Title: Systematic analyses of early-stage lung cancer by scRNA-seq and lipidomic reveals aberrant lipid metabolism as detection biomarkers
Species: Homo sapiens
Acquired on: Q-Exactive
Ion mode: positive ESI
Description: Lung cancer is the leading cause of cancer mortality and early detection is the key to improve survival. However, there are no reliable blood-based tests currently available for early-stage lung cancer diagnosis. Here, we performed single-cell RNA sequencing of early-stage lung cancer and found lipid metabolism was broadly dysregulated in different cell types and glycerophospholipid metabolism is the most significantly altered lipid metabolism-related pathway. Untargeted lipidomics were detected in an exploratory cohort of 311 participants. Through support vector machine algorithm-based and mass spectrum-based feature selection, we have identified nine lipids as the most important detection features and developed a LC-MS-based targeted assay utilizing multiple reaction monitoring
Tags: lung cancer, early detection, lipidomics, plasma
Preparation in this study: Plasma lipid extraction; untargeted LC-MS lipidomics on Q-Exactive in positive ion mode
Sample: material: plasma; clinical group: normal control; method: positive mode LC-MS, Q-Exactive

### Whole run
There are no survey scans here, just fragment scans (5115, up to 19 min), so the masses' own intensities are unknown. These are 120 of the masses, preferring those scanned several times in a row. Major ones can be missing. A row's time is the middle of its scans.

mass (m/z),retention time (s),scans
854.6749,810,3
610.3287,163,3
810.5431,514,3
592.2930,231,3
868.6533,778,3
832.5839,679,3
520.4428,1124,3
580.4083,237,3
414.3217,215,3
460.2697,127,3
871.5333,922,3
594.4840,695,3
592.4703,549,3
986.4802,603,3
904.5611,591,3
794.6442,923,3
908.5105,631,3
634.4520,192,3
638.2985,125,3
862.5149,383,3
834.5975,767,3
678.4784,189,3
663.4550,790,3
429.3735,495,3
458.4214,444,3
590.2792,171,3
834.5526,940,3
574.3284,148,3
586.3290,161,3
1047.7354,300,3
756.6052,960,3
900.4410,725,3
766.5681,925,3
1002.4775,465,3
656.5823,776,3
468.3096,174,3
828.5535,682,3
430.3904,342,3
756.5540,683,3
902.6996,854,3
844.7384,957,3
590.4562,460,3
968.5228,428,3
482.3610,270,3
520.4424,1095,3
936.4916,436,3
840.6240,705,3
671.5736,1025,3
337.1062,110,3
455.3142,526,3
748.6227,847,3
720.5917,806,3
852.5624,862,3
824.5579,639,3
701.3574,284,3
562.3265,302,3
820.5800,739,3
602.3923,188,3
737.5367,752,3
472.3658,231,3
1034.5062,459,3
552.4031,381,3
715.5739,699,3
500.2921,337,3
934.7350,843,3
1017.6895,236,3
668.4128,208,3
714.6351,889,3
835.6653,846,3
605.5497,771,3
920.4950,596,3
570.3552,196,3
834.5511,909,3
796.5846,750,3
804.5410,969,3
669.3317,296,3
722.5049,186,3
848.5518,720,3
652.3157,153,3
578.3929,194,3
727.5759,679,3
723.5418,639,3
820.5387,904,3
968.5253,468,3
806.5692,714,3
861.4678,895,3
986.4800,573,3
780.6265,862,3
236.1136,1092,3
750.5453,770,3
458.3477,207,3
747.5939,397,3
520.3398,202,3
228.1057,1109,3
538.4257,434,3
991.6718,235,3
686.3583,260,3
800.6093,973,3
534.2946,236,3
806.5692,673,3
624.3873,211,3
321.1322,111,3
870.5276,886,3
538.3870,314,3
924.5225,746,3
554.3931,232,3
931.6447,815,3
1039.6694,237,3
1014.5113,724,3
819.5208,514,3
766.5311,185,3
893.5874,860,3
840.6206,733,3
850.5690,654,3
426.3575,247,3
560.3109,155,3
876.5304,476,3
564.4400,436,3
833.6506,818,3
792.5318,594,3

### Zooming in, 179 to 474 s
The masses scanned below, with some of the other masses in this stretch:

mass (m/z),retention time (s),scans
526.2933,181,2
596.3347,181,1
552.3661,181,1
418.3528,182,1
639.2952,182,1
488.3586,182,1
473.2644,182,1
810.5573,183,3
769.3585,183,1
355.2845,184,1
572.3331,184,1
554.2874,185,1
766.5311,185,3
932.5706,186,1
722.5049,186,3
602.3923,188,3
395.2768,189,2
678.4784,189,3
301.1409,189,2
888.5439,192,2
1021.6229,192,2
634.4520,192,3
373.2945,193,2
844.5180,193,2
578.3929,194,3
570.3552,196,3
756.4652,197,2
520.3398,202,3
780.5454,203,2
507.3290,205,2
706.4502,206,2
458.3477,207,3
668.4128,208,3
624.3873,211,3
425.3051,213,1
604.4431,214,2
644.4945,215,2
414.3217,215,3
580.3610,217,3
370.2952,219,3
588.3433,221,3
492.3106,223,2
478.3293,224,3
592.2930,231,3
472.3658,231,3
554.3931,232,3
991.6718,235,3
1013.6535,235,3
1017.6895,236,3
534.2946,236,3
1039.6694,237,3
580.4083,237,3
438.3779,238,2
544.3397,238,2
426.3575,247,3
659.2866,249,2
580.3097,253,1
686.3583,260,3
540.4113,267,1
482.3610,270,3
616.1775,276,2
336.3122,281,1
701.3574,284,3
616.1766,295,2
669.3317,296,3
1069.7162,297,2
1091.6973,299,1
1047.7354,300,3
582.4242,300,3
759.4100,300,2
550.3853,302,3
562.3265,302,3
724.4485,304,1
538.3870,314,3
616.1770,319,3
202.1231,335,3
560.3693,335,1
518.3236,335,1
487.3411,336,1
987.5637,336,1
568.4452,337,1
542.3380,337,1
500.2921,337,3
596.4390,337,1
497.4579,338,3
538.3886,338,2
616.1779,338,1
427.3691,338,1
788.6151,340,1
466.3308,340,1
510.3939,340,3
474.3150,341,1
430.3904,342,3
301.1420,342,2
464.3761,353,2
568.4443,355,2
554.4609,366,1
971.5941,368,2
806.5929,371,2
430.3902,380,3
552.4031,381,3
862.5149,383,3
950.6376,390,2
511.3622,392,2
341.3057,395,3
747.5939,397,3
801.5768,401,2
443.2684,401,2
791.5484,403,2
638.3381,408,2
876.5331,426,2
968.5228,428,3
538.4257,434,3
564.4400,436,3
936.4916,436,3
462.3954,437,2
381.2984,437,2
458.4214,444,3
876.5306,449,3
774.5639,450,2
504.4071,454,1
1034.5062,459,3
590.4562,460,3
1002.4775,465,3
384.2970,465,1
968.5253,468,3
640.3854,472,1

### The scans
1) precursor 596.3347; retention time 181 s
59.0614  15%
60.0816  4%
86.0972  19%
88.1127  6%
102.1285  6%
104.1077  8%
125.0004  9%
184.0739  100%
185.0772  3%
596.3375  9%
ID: Low-mass fragments fit 104.1077 C5H14NO+, 102.1285 C6H16N+, 88.1127 C5H14N+, 86.0972 C5H12N+, 59.0614 C2H7N2+.

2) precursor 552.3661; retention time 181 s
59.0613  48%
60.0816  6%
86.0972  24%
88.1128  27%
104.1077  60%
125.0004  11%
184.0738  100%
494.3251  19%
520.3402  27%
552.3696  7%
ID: Tentatively the lipid LPC 19:1;O (C27H54NO8P, [M+H]+). Estimated probability 0.82.
Assigned peaks:
60.0816 = C3H10N+
86.0972 = C5H12N+
88.1128 = C5H14N+
104.1077 = C5H14NO+
125.0004 = C2H6O4P+
494.3251 = C24H49NO7P+ loss of C3H6O
520.3402 = C26H51NO7P+ loss of CH4O
552.3696 = C27H55NO8P+ precursor

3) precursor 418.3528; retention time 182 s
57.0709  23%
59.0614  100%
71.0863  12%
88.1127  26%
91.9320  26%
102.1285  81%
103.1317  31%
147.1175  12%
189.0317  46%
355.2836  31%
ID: Low-mass fragments fit 147.1175 C11H15+, 102.1285 C6H16N+, 88.1127 C5H14N+, 71.0863 C5H11+, 59.0614 C2H7N2+, 57.0709 C4H9+.

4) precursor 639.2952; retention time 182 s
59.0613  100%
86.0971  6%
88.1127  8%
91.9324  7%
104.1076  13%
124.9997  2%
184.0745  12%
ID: Low-mass fragments fit 104.1076 C5H14NO+, 88.1127 C5H14N+, 86.0971 C5H12N+, 59.0613 C2H7N2+.

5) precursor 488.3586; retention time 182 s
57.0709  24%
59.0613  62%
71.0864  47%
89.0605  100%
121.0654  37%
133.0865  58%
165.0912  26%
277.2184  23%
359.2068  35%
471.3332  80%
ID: [M+NH4]+ of C26H46O7, probably CC(C)(C)CC(C)(C)c1ccc(OCCOCCOCCOCCOCCOCCO)cc1. Estimated probability 0.77.
Ranked candidates for C26H46O7 [M+NH4]+:
CC(C)(C)CC(C)(C)c1ccc(OCCOCCOCCOCCOCCOCCO)cc1, p=0.77
something else, p=0.23
Assigned peaks:
57.0709 = C4H9+
71.0864 = C5H11+
121.0654 = C8H9O+
165.0912 = C10H13O2+
359.2068 = C18H31O7+ loss of C8H19N
471.3332 = C26H47O7+ loss of NH3

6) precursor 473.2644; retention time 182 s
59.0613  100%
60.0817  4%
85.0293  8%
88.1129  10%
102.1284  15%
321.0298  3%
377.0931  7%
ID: The ion is C22H43NaO7P+. Another ion of the same compound would help confirm this. Some main peaks are unassigned, so the spectrum may be mixed.

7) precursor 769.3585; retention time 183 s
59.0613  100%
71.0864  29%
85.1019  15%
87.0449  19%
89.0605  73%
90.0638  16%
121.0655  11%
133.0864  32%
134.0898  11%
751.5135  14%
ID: Low-mass fragments fit 89.0605 C4H9O2+, 87.0449 C4H7O2+, 85.1019 C6H13+, 71.0864 C5H11+, 59.0613 C2H7N2+. Often a marker: 89.0605 (polyethylene glycol unit); isomers are possible.

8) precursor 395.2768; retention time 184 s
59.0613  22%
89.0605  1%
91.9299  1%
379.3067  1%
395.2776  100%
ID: The ion is C21H40NaO5+. Another ion of the same compound would help confirm this.

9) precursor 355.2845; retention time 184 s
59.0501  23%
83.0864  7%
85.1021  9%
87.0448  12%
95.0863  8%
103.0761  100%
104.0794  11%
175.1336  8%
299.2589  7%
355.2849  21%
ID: Tentative composition C21H39O4+. Another ion of the same compound would help confirm this. Estimated probability 0.65.
Assigned peaks:
59.0501 = C3H7O+
83.0864 = C6H11+
85.1021 = C6H13+
87.0448 = C4H7O2+
95.0863 = C7H11+
103.0761 = C5H11O2+
175.1336 = C9H19O3+ loss of C12H20O
299.2589 = C18H35O3+ loss of C3H4O
355.2849 = C21H39O4+ precursor

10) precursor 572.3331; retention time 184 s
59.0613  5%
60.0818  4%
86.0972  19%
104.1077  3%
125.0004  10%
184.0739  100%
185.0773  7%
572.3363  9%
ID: Tentative composition C29H51NO8P+. Another ion of the same compound would help confirm this. Estimated probability 0.70.
Assigned peaks:
86.0972 = C5H12N+
125.0004 = C2H6O4P+
572.3363 = C29H51NO8P+ precursor

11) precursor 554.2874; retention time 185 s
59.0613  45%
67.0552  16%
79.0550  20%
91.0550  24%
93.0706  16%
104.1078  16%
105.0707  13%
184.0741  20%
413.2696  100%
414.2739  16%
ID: Losses from the precursor: C2H8NO4P to 413.2696. Low-mass fragments fit 105.0707 C8H9+, 104.1078 C5H14NO+, 93.0706 C7H9+, 91.0550 C7H7+, 79.0550 C6H7+, 67.0552 C5H7+, 59.0613 C2H7N2+. Often a marker: 104.1078 (choline), 91.0550 (benzyl or tropylium); isomers are possible.

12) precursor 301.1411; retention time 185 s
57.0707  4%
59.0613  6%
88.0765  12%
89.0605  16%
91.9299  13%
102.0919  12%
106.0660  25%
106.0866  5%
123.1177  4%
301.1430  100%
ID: Low-mass fragments fit 123.1177 C9H15+, 106.0866 C4H12NO2+, 106.0660 C7H8N+, 89.0605 C4H9O2+, 88.0765 C4H10NO+, 59.0613 C2H7N2+, 57.0707 C4H9+. Often a marker: 89.0605 (polyethylene glycol unit); isomers are possible.

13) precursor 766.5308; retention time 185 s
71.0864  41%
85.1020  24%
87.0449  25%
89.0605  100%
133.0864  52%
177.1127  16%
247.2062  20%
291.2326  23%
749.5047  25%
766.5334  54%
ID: Tentatively CCCCCCCCCc1ccc(OCCOCCOCCOCCOCCOCCOCCOCCOCCOCCOCCOCCO)cc1 or a related isomer (C39H72O13, [M+NH4]+). Estimated probability 0.52.
Ranked candidates for C39H72O13 [M+NH4]+:
CCCCCCCCCc1ccc(OCCOCCOCCOCCOCCOCCOCCOCCOCCOCCOCCOCCO)cc1, p=0.33
CCCCCCC(C)(C)c1ccc(OCCOCCOCCOCCOCCOCCOCCOCCOCCOCCOCCOCCO)cc1, p=0.04
something else, p=0.63
Assigned peaks:
71.0864 = C5H11+
85.1020 = C6H13+
87.0449 = C4H7O2+
89.0605 = C4H9O2+
133.0864 = C6H13O3+
177.1127 = C8H17O4+
247.2062 = C17H27O+
291.2326 = C19H31O2+
749.5047 = C39H73O13+ loss of NH3
766.5334 = C39H76NO13+ precursor

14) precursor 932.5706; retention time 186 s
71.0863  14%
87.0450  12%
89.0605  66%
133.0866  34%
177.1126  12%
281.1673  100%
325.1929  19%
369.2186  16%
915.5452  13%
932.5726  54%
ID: Losses from the precursor: NH3 to 915.5452. Low-mass fragments fit 89.0605 C4H9O2+, 87.0450 C4H7O2+, 71.0863 C5H11+. Often a marker: 89.0605 (polyethylene glycol unit); isomers are possible.

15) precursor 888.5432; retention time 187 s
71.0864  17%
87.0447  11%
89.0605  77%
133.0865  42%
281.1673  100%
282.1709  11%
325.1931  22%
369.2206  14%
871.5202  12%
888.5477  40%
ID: Losses from the precursor: NH3 to 871.5202. Low-mass fragments fit 89.0605 C4H9O2+, 87.0447 C4H7O2+, 71.0864 C5H11+. Often a marker: 89.0605 (polyethylene glycol unit); isomers are possible.

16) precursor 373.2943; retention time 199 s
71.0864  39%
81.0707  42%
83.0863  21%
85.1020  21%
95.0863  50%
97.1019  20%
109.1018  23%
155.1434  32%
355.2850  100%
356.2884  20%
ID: Lipid MG 18:1;O (C21H40O5, [M+H]+); chains and positions are not fixed. Estimated probability 0.91.
Assigned peaks:
71.0864 = C5H11+
81.0707 = C6H9+
83.0863 = C6H11+
85.1020 = C6H13+
95.0863 = C7H11+
97.1019 = C7H13+
109.1018 = C8H13+
155.1434 = C10H19O+
355.2850 = C21H39O4+ loss of H2O

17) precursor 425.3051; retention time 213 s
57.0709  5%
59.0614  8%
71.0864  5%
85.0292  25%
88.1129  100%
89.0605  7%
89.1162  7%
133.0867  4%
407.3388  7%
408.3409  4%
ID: Low-mass fragments fit 89.0605 C4H9O2+, 88.1129 C5H14N+, 85.0292 C4H5O2+, 59.0614 C2H7N2+, 57.0709 C4H9+.

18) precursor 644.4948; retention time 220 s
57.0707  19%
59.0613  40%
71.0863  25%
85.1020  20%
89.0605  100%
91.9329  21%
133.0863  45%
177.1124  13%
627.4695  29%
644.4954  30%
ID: Ion C32H70NO11+, likely [M+NH4]+ of C32H66O11; structure open. Estimated probability 0.93. Likely class: Organooxygen compounds.
Ranked candidates for C32H66O11 [M+NH4]+:
CCCCCCCCCCCCOCCOCCOCCOCCOCCOCCOCCOCCOCCOCCO, p=0.53
something else, p=0.47
Assigned peaks:
57.0707 = C4H9+
71.0863 = C5H11+
85.1020 = C6H13+
89.0605 = C4H9O2+
133.0863 = C6H13O3+
177.1124 = C8H17O4+
627.4695 = C32H67O11+ loss of NH3
644.4954 = C32H70NO11+ precursor

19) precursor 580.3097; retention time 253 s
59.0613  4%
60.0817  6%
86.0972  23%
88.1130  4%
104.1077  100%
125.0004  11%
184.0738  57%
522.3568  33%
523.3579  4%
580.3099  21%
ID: Low-mass fragments fit 104.1077 C5H14NO+, 86.0972 C5H12N+, 60.0817 C3H10N+. Often a marker: 104.1077 (choline); isomers are possible.

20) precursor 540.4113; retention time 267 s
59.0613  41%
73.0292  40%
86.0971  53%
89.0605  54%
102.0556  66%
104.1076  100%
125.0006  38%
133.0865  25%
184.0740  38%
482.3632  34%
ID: Low-mass fragments fit 104.1076 C5H14NO+, 102.0556 C4H8NO2+, 89.0605 C4H9O2+, 86.0971 C5H12N+, 73.0292 C3H5O2+, 59.0613 C2H7N2+. Often a marker: 104.1076 (choline), 89.0605 (polyethylene glycol unit); isomers are possible.

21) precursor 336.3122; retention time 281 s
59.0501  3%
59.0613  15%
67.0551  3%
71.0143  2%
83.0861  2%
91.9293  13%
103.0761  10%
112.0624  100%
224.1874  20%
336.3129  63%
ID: Ion C19H38N5+, likely [M+H]+ of C19H37N5; structure open. Estimated probability 0.90. Likely class: Triazines.
Ranked candidates for C19H37N5 [M+H]+:
CC(C)(C)CC(C)(C)Nc1ncnc(NC(C)(C)CC(C)(C)C)n1, p=0.53
2-N,4-N-bis(2-ethylhexyl)-1,3,5-triazine-2,4-diamine, CCCCC(CC)CNc1ncnc(NCC(CC)CCCC)n1, p=0.06
CCC(C)(C)C(C)(C)Nc1ncnc(NC(C)(C)C(C)(C)CC)n1, p=0.04
something else, p=0.37
Assigned peaks:
59.0613 = C2H7N2+
224.1874 = C11H22N5+ loss of C8H16
336.3129 = C19H38N5+ precursor

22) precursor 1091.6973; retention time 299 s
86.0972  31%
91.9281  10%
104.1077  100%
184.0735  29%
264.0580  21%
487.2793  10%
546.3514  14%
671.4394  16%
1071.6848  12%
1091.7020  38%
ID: Low-mass fragments fit 104.1077 C5H14NO+, 86.0972 C5H12N+. Often a marker: 104.1077 (choline); isomers are possible.

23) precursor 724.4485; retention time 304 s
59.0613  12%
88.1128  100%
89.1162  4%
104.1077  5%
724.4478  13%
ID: Low-mass fragments fit 88.1128 C5H14N+, 59.0613 C2H7N2+.

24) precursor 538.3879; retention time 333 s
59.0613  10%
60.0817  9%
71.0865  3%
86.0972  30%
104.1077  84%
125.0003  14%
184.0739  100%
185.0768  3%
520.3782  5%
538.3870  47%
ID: lysophosphatidylcholine; LPC 19:0; C27H56NO7P; [M+H]+.
Assigned peaks:
60.0817 = C3H10N+
86.0972 = C5H12N+
104.1077 = C5H14NO+
125.0003 = C2H6O4P+
520.3782 = C27H55NO6P+ loss of H2O
538.3870 = C27H57NO7P+ precursor

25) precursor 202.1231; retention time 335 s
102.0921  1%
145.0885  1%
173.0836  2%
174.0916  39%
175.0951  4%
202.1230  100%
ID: Tentatively 6-ethoxy-2,4-dimethylquinoline, CCOc1ccc2nc(C)cc(C)c2c1 (C13H15NO, [M+H]+). Estimated probability 0.67. Likely class: Quinolines and derivatives.
Ranked candidates for C13H15NO [M+H]+:
6-ethoxy-2,4-dimethylquinoline, CCOc1ccc2nc(C)cc(C)c2c1, p=0.67
something else, p=0.33
Assigned peaks:
174.0916 = C11H12NO+ loss of C2H4
202.1230 = C13H16NO+ precursor

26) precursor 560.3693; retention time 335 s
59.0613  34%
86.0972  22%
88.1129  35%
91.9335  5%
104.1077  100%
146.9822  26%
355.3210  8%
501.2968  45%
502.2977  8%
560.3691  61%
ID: Comes out with scan 24, and the two masses fit one molecule, C27H56NO7P, as [M+H]+ there and [M+Na]+ here. Likely the lipid LPC 19:0 (C27H56NO7P, [M+Na]+). Estimated probability 0.86.
Assigned peaks:
86.0972 = C5H12N+
88.1129 = C5H14N+
104.1077 = C5H14NO+
146.9822 = C2H5NaO4P+
355.3210 = C22H43O3+
501.2968 = C24H47NaO7P+ loss of C3H9N
560.3691 = C27H56NNaO7P+ precursor

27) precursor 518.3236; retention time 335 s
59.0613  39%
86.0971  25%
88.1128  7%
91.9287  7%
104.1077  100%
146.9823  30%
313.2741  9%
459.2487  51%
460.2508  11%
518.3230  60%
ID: Tentatively the lipid LPC 16:0 (C24H50NO7P, [M+Na]+). Estimated probability 0.70.
Assigned peaks:
86.0971 = C5H12N+
88.1128 = C5H14N+
104.1077 = C5H14NO+
146.9823 = C2H5NaO4P+
313.2741 = C19H37O3+
459.2487 = C21H41NaO7P+ loss of C3H9N
518.3230 = C24H50NNaO7P+ precursor

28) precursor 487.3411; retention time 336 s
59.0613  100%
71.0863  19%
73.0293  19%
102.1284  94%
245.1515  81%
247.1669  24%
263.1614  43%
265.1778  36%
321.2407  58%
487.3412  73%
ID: Low-mass fragments fit 102.1284 C6H16N+, 73.0293 C3H5O2+, 71.0863 C5H11+, 59.0613 C2H7N2+.

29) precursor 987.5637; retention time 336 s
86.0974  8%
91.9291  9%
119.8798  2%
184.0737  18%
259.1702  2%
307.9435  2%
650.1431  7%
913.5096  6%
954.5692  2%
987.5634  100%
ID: Low-mass fragments fit 86.0974 C5H12N+.

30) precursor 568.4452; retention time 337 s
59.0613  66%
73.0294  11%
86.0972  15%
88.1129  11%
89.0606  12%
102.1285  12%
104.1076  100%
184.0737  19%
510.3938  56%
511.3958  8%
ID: Tentative composition C28H63N3O6P+. Estimated probability 0.61.
Assigned peaks:
59.0613 = C2H7N2+
73.0294 = C3H5O2+
86.0972 = C5H12N+
88.1129 = C5H14N+
102.1285 = C6H16N+
104.1076 = C5H14NO+
510.3938 = C26H57NO6P+ loss of C2H6N2

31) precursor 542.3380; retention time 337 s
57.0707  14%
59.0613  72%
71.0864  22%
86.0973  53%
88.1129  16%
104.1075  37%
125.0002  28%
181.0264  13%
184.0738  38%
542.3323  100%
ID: Low-mass fragments fit 104.1075 C5H14NO+, 88.1129 C5H14N+, 86.0973 C5H12N+, 71.0864 C5H11+, 59.0613 C2H7N2+, 57.0707 C4H9+. Often a marker: 104.1075 (choline); isomers are possible.

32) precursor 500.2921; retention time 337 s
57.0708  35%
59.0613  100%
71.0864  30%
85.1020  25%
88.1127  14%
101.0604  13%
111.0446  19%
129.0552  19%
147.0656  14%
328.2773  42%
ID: Formula candidates: C31H38N3O3+ 0.21. Low-mass fragments fit 88.1127 C5H14N+, 85.1020 C6H13+, 71.0864 C5H11+, 59.0613 C2H7N2+, 57.0708 C4H9+.

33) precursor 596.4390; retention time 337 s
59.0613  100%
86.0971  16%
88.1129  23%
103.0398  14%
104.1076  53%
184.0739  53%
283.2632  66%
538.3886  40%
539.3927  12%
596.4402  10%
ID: Low-mass fragments fit 104.1076 C5H14NO+, 103.0398 C4H7O3+, 88.1129 C5H14N+, 86.0971 C5H12N+, 59.0613 C2H7N2+. Often a marker: 104.1076 (choline); isomers are possible.

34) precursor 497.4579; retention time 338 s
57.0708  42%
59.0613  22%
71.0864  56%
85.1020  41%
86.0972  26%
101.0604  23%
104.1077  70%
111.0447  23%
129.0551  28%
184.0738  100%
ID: Low-mass fragments fit 104.1077 C5H14NO+, 86.0972 C5H12N+, 85.1020 C6H13+, 71.0864 C5H11+, 59.0613 C2H7N2+, 57.0708 C4H9+. Often a marker: 104.1077 (choline); isomers are possible.

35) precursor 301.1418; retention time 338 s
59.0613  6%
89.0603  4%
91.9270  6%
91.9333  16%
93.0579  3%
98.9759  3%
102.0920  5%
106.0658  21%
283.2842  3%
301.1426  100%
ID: Low-mass fragments fit 106.0658 C7H8N+, 89.0603 C4H9O2+, 59.0613 C2H7N2+. Often a marker: 89.0603 (polyethylene glycol unit); isomers are possible.

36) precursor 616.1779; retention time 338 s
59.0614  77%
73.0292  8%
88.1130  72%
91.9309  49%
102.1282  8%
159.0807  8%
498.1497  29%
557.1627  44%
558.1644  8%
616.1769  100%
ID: Low-mass fragments fit 102.1282 C6H16N+, 88.1130 C5H14N+, 73.0292 C3H5O2+, 59.0614 C2H7N2+.

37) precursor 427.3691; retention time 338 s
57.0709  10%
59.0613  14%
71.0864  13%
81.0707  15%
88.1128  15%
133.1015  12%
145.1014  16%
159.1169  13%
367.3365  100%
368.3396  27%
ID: Formula candidates: C28H47N2O+ 0.46. Low-mass fragments fit 133.1015 C10H13+, 88.1128 C5H14N+, 81.0707 C6H9+, 71.0864 C5H11+, 59.0613 C2H7N2+, 57.0709 C4H9+.

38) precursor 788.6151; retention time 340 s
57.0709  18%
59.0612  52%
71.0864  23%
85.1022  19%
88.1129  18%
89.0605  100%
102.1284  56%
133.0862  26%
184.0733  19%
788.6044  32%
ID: Tentative composition C40H86NO13+. Estimated probability 0.64.
Assigned peaks:
57.0709 = C4H9+
71.0864 = C5H11+
85.1022 = C6H13+
89.0605 = C4H9O2+
133.0862 = C6H13O3+

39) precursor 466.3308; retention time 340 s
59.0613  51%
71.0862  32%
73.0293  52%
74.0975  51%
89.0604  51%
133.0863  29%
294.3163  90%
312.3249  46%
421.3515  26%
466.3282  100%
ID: Ion C23H49NO6P+, likely [M+H]+ of C23H48NO6P; structure open. Estimated probability 0.75.
Assigned peaks:
71.0862 = C5H11+
73.0293 = C3H5O2+
74.0975 = C4H12N+
294.3163 = C20H40N+ loss of C3H9O6P
466.3282 = C23H49NO6P+ precursor

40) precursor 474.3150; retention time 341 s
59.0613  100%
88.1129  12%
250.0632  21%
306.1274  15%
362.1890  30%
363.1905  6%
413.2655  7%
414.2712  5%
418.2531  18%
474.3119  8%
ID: Tentative composition C28H45NO3P+. A better scan would help confirm this. Some main peaks are unassigned, so the spectrum may be mixed.

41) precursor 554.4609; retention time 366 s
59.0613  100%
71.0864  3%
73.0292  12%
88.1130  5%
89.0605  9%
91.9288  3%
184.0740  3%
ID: Low-mass fragments fit 89.0605 C4H9O2+, 88.1130 C5H14N+, 73.0292 C3H5O2+, 59.0613 C2H7N2+.

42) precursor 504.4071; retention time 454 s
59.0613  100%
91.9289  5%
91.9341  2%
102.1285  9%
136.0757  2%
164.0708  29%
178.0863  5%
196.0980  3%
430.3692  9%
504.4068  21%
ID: Low-mass fragments fit 102.1285 C6H16N+, 59.0613 C2H7N2+.

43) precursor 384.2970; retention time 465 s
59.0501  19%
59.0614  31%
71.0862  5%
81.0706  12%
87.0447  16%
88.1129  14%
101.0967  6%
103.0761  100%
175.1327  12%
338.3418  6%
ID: Formula candidates: C19H38N5O3+ 0.12. Low-mass fragments fit 88.1129 C5H14N+, 87.0447 C4H7O2+, 81.0706 C6H9+, 71.0862 C5H11+, 59.0614 C2H7N2+, 59.0501 C3H7O+.

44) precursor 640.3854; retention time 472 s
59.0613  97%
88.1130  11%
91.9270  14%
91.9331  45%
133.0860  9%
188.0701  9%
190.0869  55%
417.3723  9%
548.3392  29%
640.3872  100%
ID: Low-mass fragments fit 88.1130 C5H14N+, 59.0613 C2H7N2+.

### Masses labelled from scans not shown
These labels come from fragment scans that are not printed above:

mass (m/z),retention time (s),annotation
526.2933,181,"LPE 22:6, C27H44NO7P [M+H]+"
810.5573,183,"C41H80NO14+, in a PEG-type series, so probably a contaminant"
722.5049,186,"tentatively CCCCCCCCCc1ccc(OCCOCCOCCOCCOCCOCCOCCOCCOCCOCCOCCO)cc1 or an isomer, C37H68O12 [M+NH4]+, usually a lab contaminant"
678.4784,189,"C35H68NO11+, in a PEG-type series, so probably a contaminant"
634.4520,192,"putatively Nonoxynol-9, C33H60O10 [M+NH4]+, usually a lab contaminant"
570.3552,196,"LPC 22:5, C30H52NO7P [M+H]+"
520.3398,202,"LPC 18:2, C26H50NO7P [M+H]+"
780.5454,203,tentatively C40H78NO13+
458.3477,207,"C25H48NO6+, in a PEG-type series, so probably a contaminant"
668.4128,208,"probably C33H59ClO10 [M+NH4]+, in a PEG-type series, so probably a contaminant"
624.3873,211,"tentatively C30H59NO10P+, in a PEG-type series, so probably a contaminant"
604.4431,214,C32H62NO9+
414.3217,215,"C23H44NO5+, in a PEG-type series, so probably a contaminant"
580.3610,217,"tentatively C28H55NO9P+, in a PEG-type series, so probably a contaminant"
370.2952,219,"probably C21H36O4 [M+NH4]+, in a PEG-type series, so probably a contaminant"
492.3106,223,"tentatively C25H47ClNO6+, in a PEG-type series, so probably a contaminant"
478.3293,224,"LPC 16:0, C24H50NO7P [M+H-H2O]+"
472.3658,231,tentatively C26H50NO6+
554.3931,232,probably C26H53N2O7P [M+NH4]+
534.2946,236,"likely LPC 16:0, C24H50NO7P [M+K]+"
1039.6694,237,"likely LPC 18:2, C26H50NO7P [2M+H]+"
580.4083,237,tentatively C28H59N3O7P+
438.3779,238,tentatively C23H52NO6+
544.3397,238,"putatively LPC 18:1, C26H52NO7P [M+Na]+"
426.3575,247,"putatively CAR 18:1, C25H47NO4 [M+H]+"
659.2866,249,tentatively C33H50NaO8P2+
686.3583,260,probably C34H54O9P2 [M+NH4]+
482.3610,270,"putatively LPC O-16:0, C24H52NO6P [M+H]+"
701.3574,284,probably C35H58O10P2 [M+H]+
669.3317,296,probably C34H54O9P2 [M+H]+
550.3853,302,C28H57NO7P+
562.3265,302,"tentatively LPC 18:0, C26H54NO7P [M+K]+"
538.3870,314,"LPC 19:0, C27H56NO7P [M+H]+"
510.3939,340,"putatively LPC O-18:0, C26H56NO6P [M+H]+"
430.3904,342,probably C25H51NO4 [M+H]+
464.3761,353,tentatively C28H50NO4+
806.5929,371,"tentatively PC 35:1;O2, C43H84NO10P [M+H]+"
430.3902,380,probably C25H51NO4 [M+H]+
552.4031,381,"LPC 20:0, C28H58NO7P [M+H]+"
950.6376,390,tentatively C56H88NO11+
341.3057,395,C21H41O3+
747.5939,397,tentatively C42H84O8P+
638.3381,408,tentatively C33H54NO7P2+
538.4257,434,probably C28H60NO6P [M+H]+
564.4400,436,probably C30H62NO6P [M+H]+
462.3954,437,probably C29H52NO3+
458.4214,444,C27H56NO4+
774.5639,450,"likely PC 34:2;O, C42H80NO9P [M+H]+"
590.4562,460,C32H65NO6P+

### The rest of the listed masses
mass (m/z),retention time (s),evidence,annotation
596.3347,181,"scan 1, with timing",probably [M+2Na-H]+ of the molecule that gives 552.3661 (tentatively LPC 19:1;O)
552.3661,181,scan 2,"tentatively LPC 19:1;O, C27H54NO8P [M+H]+"
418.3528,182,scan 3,unlabelled
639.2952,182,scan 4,unlabelled
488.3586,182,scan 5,"likely CC(C)(C)CC(C)(C)c1ccc(OCCOCCOCCOCCOCCOCCO)cc1, C26H46O7 [M+NH4]+, usually a lab contaminant"
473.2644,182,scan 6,probably C22H43NaO7P+ (the spectrum may be mixed)
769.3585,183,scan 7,unlabelled
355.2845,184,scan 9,tentatively C21H39O4+
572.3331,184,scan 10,tentatively C29H51NO8P+
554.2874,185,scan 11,unlabelled
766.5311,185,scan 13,"tentatively CCCCCCCCCc1ccc(OCCOCCOCCOCCOCCOCCOCCOCCOCCOCCOCCOCCO)cc1 or an isomer, C39H72O13 [M+NH4]+, usually a lab contaminant"
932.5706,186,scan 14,unlabelled
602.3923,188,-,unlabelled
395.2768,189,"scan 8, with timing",probably [M+Na]+ of the molecule that gives 373.2945 (MG 18:1;O)
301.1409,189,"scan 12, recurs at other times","unlabelled (perhaps background, or a peak's tail)"
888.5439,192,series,"likely an ethoxylated polymer, one of a series 44.026 Da apart in neutral mass"
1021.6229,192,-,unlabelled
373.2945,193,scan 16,"MG 18:1;O, C21H40O5 [M+H]+"
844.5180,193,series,"likely an ethoxylated polymer, one of a series 44.026 Da apart in neutral mass"
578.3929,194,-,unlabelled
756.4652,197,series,"likely an ethoxylated polymer, one of a series 44.026 Da apart in neutral mass"
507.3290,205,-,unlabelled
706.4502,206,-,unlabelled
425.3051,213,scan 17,unlabelled
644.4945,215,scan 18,probably C32H66O11 [M+NH4]+
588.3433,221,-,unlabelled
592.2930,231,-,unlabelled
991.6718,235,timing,probably [2M+H]+ of the molecule that gives 534.2946 (likely LPC 16:0)
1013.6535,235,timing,probably [2M+Na]+ of the molecule that gives 534.2946 (likely LPC 16:0)
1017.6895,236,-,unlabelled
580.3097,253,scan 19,unlabelled
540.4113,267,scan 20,unlabelled
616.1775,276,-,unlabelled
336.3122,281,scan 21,probably C19H37N5 [M+H]+
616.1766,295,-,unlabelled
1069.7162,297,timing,probably [2M+Na]+ of the molecule that gives 562.3265 (tentatively LPC 18:0)
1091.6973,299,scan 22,unlabelled
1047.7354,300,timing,probably [2M+H]+ of the molecule that gives 562.3265 (tentatively LPC 18:0)
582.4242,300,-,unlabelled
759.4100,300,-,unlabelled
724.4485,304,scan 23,unlabelled
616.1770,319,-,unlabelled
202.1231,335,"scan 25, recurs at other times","tentatively 6-ethoxy-2,4-dimethylquinoline, C13H15NO [M+H]+ (perhaps background, or a peak's tail)"
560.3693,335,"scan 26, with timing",probably [M+Na]+ of the molecule that gives 538.3886 (LPC 19:0)
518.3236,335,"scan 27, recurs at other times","tentatively LPC 16:0, C24H50NO7P [M+Na]+ (perhaps background, or a peak's tail)"
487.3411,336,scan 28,unlabelled
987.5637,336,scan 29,unlabelled
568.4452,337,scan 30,tentatively C28H63N3O6P+
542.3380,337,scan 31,unlabelled
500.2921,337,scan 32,unlabelled
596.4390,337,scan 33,unlabelled
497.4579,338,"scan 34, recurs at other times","unlabelled (perhaps background, or a peak's tail)"
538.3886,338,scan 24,"LPC 19:0, C27H56NO7P [M+H]+"
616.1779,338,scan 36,unlabelled
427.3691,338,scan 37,unlabelled
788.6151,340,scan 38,tentatively C40H86NO13+
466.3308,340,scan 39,probably C23H48NO6P [M+H]+
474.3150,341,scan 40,tentatively C28H45NO3P+ (the spectrum may be mixed)
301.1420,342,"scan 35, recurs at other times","unlabelled (perhaps background, or a peak's tail)"
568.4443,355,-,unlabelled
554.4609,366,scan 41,unlabelled
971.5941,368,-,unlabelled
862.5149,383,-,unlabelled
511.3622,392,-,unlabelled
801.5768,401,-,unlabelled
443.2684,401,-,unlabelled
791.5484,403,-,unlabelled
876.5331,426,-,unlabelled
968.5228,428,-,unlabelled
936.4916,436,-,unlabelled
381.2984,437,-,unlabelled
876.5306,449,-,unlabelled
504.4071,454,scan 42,unlabelled
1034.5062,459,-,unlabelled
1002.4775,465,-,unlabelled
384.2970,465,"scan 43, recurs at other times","unlabelled (perhaps background, or a peak's tail)"
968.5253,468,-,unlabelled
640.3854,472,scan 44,unlabelled

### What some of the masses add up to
- At 181 s, 2 masses probably come from one molecule, tentatively LPC 19:1;O (C27H54NO8P): 552.3661 [M+H]+ and 596.3347 [M+2Na-H]+.
- At 193 s, 2 masses probably come from one molecule, MG 18:1;O (C21H40O5): 373.2945 [M+H]+ and 395.2768 [M+Na]+.
- At 236 s, 3 masses probably come from one molecule, likely LPC 16:0 (C24H50NO7P): 534.2946 [M+K]+, 991.6718 [2M+H]+ and 1013.6535 [2M+Na]+.
- At 302 s, 3 masses probably come from one molecule, tentatively LPC 18:0 (C26H54NO7P): 562.3265 [M+K]+, 1047.7354 [2M+H]+ and 1069.7162 [2M+Na]+.
- At 338 s, 2 masses probably come from one molecule, LPC 19:0 (C27H56NO7P): 538.3886 [M+H]+ and 560.3693 [M+Na]+.